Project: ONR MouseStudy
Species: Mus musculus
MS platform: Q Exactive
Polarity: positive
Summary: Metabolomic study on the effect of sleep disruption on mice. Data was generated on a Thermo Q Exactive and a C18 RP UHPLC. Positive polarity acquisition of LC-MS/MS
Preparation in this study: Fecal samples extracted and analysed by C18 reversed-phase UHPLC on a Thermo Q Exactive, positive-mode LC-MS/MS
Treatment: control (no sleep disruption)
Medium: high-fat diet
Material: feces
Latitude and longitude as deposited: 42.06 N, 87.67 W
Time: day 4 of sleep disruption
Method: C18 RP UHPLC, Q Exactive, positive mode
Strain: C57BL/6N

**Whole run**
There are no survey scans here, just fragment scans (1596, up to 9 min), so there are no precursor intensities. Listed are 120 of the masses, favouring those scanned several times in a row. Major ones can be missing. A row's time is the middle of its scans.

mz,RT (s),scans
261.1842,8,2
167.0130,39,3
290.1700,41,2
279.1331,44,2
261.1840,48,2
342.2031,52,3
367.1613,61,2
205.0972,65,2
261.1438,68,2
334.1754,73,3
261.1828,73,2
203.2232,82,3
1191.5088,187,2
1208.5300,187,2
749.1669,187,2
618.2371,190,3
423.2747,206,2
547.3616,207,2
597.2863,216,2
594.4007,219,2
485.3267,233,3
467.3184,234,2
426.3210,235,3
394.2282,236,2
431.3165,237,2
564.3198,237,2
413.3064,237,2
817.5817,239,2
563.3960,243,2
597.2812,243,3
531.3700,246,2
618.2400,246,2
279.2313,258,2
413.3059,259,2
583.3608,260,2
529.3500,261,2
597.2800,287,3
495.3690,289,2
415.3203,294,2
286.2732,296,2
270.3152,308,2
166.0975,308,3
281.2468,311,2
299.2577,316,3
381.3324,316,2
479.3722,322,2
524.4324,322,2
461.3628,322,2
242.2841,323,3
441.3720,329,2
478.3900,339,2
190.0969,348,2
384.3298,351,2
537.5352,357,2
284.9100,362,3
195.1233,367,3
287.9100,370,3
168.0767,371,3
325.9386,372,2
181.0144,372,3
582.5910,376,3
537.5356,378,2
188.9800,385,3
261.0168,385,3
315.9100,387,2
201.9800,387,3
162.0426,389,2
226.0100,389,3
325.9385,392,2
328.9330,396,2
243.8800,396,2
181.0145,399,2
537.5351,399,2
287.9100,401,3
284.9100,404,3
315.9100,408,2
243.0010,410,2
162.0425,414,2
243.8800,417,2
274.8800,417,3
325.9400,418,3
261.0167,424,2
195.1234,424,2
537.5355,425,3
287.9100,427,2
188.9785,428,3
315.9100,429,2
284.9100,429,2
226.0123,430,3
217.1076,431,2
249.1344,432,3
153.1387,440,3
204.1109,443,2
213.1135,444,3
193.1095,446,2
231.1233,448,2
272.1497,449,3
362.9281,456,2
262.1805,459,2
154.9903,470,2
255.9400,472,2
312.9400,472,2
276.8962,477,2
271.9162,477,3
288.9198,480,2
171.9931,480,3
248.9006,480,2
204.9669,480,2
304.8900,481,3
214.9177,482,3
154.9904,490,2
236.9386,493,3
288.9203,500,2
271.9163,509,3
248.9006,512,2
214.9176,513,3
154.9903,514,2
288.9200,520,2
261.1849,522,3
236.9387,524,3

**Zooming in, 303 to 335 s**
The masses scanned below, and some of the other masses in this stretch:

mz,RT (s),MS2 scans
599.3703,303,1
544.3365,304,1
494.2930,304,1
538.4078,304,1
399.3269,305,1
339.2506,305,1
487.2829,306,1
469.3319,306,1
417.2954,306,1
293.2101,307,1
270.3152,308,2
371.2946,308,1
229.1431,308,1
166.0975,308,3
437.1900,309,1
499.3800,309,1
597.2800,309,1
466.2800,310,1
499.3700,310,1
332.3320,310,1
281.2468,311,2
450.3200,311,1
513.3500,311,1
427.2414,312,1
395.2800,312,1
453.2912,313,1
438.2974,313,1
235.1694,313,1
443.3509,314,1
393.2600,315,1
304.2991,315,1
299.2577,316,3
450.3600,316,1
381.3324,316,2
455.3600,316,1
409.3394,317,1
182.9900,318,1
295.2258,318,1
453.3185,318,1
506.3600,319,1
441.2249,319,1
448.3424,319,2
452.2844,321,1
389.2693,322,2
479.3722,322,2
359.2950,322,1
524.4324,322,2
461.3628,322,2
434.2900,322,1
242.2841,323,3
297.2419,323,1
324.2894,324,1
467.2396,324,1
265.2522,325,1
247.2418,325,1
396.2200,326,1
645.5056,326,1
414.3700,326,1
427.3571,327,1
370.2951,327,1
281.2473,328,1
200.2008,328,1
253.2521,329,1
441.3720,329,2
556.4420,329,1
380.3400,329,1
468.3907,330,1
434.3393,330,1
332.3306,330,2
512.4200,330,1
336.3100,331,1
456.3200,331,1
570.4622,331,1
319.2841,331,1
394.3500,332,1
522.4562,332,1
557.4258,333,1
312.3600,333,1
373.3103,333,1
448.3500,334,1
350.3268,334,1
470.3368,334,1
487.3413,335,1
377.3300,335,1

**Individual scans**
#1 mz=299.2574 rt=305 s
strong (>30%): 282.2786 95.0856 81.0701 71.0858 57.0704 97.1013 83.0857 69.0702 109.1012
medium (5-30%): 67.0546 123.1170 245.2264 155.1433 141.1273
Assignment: Mass differences fit 3 H2O to 245.2264. Likely formula C18H34O3 ([M+H]+, ion C18H35O3+). Confidence 0.83.
Structure candidates for C18H34O3 [M+H]+, most likely first:
9-Oxooctadecanoic acid, CCCCCCCCCC(=O)CCCCCCCC(=O)O: 46%
10-Oxooctadecanoic acid, CCCCCCCCC(=O)CCCCCCCCC(=O)O: 5%
FA 18:1+1O, CCCCCCCCC1OC1CCCCCCCC(=O)O: 4%
not listed: 45%

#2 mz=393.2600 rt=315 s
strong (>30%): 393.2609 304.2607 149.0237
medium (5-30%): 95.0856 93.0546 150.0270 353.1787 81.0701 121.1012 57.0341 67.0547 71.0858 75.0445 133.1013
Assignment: Ion formula probably C21H38NaO5+. This ion alone may not settle the call. Confidence 0.88.

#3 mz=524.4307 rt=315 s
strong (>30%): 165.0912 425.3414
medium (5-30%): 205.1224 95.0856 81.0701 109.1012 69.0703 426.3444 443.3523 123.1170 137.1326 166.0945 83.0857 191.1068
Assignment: Likely formula C31H54O5 ([M+NH4]+, ion C31H58NO5+). Confidence 0.80.

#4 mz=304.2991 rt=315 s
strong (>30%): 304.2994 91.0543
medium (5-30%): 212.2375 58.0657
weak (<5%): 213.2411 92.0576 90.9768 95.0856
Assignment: Assigned product ions: 212.2375 C14H30N+, 91.0543 C7H7+, 58.0657 C3H8N+. Likely Benzododecinium, CCCCCCCCCCCC[N+](C)(C)Cc1ccccc1 or a close isomer (C21H38N, [M]+). Confidence 0.80. Likely class: Benzene and substituted derivatives.

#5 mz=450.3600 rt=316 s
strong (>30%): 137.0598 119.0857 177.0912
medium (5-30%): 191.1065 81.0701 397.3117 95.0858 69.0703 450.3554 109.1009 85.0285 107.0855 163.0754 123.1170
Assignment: Fragment formulas: 397.3117 C27H41O2+, 191.1065 C12H15O2+, 177.0912 C11H13O2+, 137.0598 C8H9O2+, 119.0857 C9H11+, 81.0701 C6H9+. Ion formula probably C27H48NO4+. Confidence 0.65.
Structure candidates for C27H44O4 [M+NH4]+, most likely first:
Cc1cc(O)cc2c1OC(C)(CCCC(C)CCCC(C)CCCC(C)C(=O)O)CC2: 40%
not listed: 60%

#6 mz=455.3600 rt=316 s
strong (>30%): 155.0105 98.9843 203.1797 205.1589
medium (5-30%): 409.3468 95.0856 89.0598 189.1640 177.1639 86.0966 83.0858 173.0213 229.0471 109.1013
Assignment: Fragments with one fitting formula: 109.1013 C8H13+, 95.0856 C7H11+, 89.0598 C4H9O2+, 86.0966 C5H12N+, 83.0858 C6H11+. Possible markers: 89.0598 (polyethylene glycol unit).

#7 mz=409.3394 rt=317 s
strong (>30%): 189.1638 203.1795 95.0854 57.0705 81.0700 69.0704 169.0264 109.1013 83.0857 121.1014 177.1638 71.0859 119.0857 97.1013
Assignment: Fragments with one fitting formula: 109.1013 C8H13+, 95.0854 C7H11+, 81.0700 C6H9+, 69.0704 C5H9+, 57.0705 C4H9+.

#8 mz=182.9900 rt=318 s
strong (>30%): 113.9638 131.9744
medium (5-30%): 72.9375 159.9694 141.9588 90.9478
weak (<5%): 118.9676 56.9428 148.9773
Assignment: Likely inorganic or metal-containing ion. Confidence 0.80.

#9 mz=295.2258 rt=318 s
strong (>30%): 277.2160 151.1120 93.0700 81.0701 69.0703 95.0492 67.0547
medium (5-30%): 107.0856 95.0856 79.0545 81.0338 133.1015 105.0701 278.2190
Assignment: Mass differences fit H2O to 277.2160. Likely formula C18H30O3 ([M+H]+, ion C18H31O3+). Confidence 0.99. Likely class: Fatty Acyls.

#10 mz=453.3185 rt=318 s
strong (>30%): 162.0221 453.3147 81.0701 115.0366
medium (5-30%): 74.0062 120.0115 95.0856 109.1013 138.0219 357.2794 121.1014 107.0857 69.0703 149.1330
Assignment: Fragments with one fitting formula: 121.1014 C9H13+, 109.1013 C8H13+, 107.0857 C8H11+, 95.0856 C7H11+, 81.0701 C6H9+.

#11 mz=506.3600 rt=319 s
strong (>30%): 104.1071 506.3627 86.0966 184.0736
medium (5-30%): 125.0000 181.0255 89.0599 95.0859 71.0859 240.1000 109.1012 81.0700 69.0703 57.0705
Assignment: Fragments: 104.1071 C5H14NO+, 86.0966 C5H12N+. Likely formula C26H52NO6P ([M+H]+, ion C26H53NO6P+). Confidence 0.85.

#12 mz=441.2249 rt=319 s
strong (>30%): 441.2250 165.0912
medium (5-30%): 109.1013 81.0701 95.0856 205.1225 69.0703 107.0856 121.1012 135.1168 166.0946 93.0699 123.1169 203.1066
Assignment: Assigned product ions: 165.0912 C10H13O2+, 109.1013 C8H13+, 81.0701 C6H9+. Ion formula probably C24H34NaO6+. Confidence 0.53.

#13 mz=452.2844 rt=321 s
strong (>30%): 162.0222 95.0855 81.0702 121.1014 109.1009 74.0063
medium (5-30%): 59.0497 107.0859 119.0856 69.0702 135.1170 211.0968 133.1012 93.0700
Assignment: Ion formula probably C25H42NO4S+. This scan alone may not settle the call. Confidence 0.67.
Structure candidates for C25H41NO4S [M+H]+, most likely first:
CC(=O)NC(CS(=O)CC=C(C)CCC=C(C)CCC=C(C)CCC=C(C)C)C(=O)O: 33%
not listed: 67%

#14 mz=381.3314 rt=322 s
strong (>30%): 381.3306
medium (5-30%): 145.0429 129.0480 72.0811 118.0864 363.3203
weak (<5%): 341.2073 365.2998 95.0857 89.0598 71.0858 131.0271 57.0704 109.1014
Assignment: Mass differences fit H2O to 363.3203. Fragments with one fitting formula: 118.0864 C5H12NO2+, 95.0857 C7H11+, 89.0598 C4H9O2+, 72.0811 C4H10N+, 71.0858 C5H11+. Possible markers: 89.0598 (polyethylene glycol unit).

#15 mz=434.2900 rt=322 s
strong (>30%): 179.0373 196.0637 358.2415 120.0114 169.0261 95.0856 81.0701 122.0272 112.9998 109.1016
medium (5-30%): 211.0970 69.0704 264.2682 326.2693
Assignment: Tentatively CCCCCCCCCCCCCCCC(=O)NC(CSCC(O)CO)C(=O)O or a related isomer (C22H43NO5S, [M+H]+). This scan alone may not settle the call. Confidence 0.52.

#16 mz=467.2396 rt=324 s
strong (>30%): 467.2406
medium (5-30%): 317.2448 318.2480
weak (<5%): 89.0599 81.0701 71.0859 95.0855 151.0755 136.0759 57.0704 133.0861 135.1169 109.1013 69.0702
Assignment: Fragments with one fitting formula: 95.0855 C7H11+, 89.0599 C4H9O2+, 81.0701 C6H9+, 71.0859 C5H11+, 57.0704 C4H9+. Possible markers: 89.0599 (polyethylene glycol unit).

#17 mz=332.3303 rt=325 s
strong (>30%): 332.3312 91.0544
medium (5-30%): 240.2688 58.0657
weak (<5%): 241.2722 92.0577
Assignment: Likely Benzyl-dimethyl-tetradecylammonium, CCCCCCCCCCCCCC[N+](C)(C)Cc1ccccc1 or a close isomer (C23H42N, [M]+). Confidence 0.82. Likely class: Benzene and substituted derivatives.

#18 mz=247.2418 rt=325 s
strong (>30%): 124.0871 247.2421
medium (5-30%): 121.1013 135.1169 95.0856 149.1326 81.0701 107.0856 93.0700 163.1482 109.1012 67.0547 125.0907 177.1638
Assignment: Fragments: 135.1169 C10H15+, 121.1013 C9H13+, 95.0856 C7H11+. Ion formula C18H31+; adduct and structure open.

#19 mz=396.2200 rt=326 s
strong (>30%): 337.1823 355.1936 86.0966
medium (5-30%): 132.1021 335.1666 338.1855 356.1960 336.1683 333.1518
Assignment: Fragments with one fitting formula: 86.0966 C5H12N+. Possible markers: 86.0966 (leucine or isoleucine immonium). Tentative formulas, best first: C21H34NO4S+, score 0.76. If right, neutral C21H33NO4S, [M+H]+.

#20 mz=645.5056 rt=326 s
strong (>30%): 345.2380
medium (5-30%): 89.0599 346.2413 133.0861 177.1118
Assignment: Fragments with one fitting formula: 89.0599 C4H9O2+. Possible markers: 89.0599 (polyethylene glycol unit). Tentative formulas, best first: C35H69N2O8+, score 0.46.

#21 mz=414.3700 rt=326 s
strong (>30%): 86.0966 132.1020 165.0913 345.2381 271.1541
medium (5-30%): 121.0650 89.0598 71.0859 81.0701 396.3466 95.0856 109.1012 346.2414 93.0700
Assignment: Fragments with one fitting formula: 95.0856 C7H11+, 89.0598 C4H9O2+, 86.0966 C5H12N+, 81.0701 C6H9+, 71.0859 C5H11+. Possible markers: 89.0598 (polyethylene glycol unit), 86.0966 (leucine or isoleucine immonium).

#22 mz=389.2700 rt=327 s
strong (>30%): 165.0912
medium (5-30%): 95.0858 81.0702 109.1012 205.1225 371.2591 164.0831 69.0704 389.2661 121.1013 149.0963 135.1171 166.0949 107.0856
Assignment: Mass differences fit H2O to 371.2591. Ion formula C24H37O4+; adduct and structure open. This scan alone may not settle the call. Confidence 0.92.

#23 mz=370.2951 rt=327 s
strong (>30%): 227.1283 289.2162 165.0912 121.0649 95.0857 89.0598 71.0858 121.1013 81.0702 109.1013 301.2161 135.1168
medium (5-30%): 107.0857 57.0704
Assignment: Ion formula probably C21H40NO4+. Confidence 0.79.

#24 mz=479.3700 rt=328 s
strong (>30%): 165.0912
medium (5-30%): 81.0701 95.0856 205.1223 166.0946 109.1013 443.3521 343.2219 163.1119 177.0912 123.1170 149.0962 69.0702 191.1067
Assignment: Likely formula C29H50O5 ([M+H]+, ion C29H51O5+). Confidence 0.96.

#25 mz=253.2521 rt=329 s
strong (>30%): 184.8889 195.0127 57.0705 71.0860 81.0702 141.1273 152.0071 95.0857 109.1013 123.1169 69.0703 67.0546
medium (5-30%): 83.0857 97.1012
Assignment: Ion formula C17H33O+; adduct and structure open. This scan alone may not settle the call. Confidence 0.95.

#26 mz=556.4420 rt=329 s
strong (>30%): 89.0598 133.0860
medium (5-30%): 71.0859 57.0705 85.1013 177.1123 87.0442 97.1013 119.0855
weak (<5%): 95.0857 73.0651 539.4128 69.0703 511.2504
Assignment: Likely Octaethylene glycol monododecyl ether, CCCCCCCCCCCCOCCOCCOCCOCCOCCOCCOCCOCCO or a close isomer (C28H58O9, [M+NH4]+). Confidence 0.73.

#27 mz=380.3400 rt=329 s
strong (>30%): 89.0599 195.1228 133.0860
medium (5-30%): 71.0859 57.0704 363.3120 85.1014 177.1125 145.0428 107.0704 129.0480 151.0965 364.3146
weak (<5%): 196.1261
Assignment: Likely 3,6,9,12-Tetraoxatetracosan-1-ol, CCCCCCCCCCCCOCCOCCOCCOCCO or a close isomer (C20H42O5, [M+NH4]+). Confidence 0.79.

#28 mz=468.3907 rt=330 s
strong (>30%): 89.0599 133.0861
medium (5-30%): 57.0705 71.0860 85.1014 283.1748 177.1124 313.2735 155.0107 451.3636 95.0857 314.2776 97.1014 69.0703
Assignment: Mass differences fit NH3 to 451.3636. Assigned ions: 71.0860 C5H11+, 57.0705 C4H9+. Tentatively Hexaethylene glycol monododecyl ether, CCCCCCCCCCCCOCCOCCOCCOCCOCCOCCO or a related isomer (C24H50O7, [M+NH4]+). Confidence 0.55. Likely class: Organooxygen compounds.

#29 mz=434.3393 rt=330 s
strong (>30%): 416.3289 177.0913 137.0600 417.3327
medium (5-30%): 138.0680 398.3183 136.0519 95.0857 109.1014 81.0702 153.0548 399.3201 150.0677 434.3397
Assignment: Mass differences fit H2O to 416.3289, 2 H2O to 398.3183. Tentative formulas, best first: C25H44N3O3+, score 0.64. If right, neutral C25H43N3O3, [M+H]+. Assuming C25H44N3O3+: assigned ions: 416.3289 C25H42N3O2+, 177.0913 C11H13O2+, 137.0600 C8H9O2+.

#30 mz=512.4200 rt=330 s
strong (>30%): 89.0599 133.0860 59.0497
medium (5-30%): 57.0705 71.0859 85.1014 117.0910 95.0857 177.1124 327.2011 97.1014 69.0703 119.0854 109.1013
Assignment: Assigned ions: 133.0860 C6H13O3+, 89.0599 C4H9O2+. Likely formula C26H54O8 ([M+NH4]+, ion C26H58NO8+). Confidence 0.77.
Structure candidates for C26H54O8 [M+NH4]+, most likely first:
Dodecylheptaglycol, CCCCCCCCCCCCOCCOCCOCCOCCOCCOCCOCCO: 47%
CCCCCCCCCCC(C)OCCOCCOCCOCCOCCOCCOCCO (in silico): 3%
not listed: 50%

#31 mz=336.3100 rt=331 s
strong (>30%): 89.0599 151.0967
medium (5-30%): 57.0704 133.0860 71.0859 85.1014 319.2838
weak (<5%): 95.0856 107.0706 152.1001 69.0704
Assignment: Mass differences fit NH3 to 319.2838. Likely Triethylene Glycol Monododecyl Ether, CCCCCCCCCCCCOCCOCCOCCO or a close isomer (C18H38O4, [M+NH4]+). Confidence 0.79.

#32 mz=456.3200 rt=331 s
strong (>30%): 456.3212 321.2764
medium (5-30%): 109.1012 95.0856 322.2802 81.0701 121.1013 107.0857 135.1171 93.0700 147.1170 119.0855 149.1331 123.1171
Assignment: Fragments with one fitting formula: 121.1013 C9H13+, 109.1012 C8H13+, 107.0857 C8H11+, 95.0856 C7H11+, 81.0701 C6H9+.

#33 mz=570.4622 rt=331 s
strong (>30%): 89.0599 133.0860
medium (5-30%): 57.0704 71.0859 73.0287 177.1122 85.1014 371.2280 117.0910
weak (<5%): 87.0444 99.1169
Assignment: Fragments: 177.1122 C8H17O4+, 133.0860 C6H13O3+, 89.0599 C4H9O2+, 73.0287 C3H5O2+, 71.0859 C5H11+, 57.0704 C4H9+. Tentatively CCCCCCCCCCCCCOCCOCCOCCOCCOCCOCCOCCOCCO or a related isomer (C29H60O9, [M+NH4]+). Confidence 0.53.

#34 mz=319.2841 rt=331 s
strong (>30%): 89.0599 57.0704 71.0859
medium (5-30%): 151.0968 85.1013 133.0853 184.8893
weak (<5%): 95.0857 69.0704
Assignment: Elutes with scan 31, and the two masses fit one molecule, C18H38O4, as [M+NH4]+ there and [M+H]+ here. Peaks explained: 151.0968 C6H15O4+, 71.0859 C5H11+, 57.0704 C4H9+. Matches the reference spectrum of Triethylene Glycol Monododecyl Ether. Formula C18H38O4, ion [M+H]+, structure CCCCCCCCCCCCOCCOCCOCCO. The spectrum does not place double bonds or branches.

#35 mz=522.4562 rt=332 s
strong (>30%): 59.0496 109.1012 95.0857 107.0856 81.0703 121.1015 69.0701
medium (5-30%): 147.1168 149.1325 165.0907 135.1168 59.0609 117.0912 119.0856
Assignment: Fragments with one fitting formula: 109.1012 C8H13+, 107.0856 C8H11+, 95.0857 C7H11+, 81.0703 C6H9+, 59.0496 C3H7O+.

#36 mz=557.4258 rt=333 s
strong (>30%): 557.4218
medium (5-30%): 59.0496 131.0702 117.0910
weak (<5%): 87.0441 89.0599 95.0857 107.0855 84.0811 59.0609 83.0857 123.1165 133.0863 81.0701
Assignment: Fragments with one fitting formula: 107.0855 C8H11+, 95.0857 C7H11+, 89.0599 C4H9O2+, 87.0441 C4H7O2+, 59.0496 C3H7O+. Possible markers: 89.0599 (polyethylene glycol unit). Tentative formulas, best first: C29H57N4O6+, score 0.09.

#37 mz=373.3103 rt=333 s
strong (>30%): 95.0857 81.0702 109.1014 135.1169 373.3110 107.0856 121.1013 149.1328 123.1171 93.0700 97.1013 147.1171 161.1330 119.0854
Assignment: Fragment formulas: 135.1169 C10H15+, 109.1014 C8H13+, 95.0857 C7H11+, 81.0702 C6H9+. Ion formula C25H41O2+; adduct and structure open. Confidence 1.00.

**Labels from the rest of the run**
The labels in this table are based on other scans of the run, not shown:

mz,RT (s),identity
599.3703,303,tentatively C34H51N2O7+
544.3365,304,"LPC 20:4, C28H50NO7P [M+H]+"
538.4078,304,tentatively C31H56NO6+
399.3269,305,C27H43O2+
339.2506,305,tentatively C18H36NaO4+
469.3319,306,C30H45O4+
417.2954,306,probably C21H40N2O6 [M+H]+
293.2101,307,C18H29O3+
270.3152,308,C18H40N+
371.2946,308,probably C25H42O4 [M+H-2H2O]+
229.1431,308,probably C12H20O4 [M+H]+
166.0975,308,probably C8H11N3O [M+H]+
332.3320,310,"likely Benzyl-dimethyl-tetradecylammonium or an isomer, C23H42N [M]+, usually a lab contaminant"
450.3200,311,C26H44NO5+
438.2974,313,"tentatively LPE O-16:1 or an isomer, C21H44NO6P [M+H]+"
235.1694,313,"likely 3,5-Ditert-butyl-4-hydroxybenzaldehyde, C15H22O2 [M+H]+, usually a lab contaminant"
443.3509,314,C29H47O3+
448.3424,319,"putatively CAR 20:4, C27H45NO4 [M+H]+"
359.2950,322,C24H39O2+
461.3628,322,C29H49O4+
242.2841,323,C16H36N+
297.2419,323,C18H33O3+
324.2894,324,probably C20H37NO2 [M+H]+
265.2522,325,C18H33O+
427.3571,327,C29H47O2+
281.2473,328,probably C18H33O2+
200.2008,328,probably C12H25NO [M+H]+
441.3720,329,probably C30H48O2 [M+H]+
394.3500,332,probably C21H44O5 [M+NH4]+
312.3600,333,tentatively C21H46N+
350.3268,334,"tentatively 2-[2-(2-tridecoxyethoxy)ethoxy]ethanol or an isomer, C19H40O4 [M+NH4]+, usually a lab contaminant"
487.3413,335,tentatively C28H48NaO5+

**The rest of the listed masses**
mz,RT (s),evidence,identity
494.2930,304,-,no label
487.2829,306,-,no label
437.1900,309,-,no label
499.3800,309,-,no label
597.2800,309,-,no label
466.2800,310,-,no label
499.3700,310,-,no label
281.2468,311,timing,probably [M+H-H2O]+ of the molecule that gives 299.2577 (C18H34O3)
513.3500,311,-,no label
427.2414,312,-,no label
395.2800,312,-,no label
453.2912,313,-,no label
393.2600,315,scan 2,tentatively C21H38NaO5+
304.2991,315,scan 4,"likely Benzododecinium or an isomer, C21H38N [M]+, usually a lab contaminant"
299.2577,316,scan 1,probably C18H34O3 [M+H]+
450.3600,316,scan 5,tentatively C27H48NO4+
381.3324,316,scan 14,no label
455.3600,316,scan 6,no label
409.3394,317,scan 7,no label
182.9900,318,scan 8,probably an inorganic or metal-containing ion
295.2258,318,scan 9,probably C18H30O3 [M+H]+
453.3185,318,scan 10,no label
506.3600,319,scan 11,probably C26H52NO6P [M+H]+
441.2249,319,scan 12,tentatively C24H34NaO6+
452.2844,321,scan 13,tentatively C25H42NO4S+
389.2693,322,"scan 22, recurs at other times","probably C24H37O4+ (perhaps background, or a peak's tail)"
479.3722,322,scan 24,probably C29H50O5 [M+H]+
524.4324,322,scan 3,probably C31H54O5 [M+NH4]+
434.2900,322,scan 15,"tentatively CCCCCCCCCCCCCCCC(=O)NC(CSCC(O)CO)C(=O)O or an isomer, C22H43NO5S [M+H]+"
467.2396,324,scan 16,no label
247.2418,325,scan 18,probably C18H31+
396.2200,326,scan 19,no label
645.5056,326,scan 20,no label
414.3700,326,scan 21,no label
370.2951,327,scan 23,tentatively C21H40NO4+
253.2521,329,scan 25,probably C17H33O+
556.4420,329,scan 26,"likely Octaethylene glycol monododecyl ether or an isomer, C28H58O9 [M+NH4]+, usually a lab contaminant"
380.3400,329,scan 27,"likely 3,6,9,12-Tetraoxatetracosan-1-ol or an isomer, C20H42O5 [M+NH4]+, usually a lab contaminant"
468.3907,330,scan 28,"tentatively Hexaethylene glycol monododecyl ether or an isomer, C24H50O7 [M+NH4]+, usually a lab contaminant"
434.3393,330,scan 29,no label
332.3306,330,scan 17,"likely Benzyl-dimethyl-tetradecylammonium or an isomer, C23H42N [M]+, usually a lab contaminant"
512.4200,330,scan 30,probably C26H54O8 [M+NH4]+
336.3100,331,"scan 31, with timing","probably [M+NH4]+ of the molecule that gives 319.2841 (putatively Triethylene Glycol Monododecyl Ether or an isomer), usually a lab contaminant"
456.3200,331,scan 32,no label
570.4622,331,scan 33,"tentatively CCCCCCCCCCCCCOCCOCCOCCOCCOCCOCCOCCOCCO or an isomer, C29H60O9 [M+NH4]+, usually a lab contaminant"
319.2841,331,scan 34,"putatively Triethylene Glycol Monododecyl Ether or an isomer, C18H38O4 [M+H]+, usually a lab contaminant"
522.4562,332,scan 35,no label
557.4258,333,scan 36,no label
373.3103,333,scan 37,C25H41O2+
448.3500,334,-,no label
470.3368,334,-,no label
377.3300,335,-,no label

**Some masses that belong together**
- At 316 s, 2 masses probably come from one molecule, C18H34O3: 299.2577 [M+H]+ and 281.2468 [M+H-H2O]+.
- At 331 s, 2 masses probably come from one molecule, putatively Triethylene Glycol Monododecyl Ether or an isomer (C18H38O4), usually a lab contaminant: 319.2841 [M+H]+ and 336.3100 [M+NH4]+.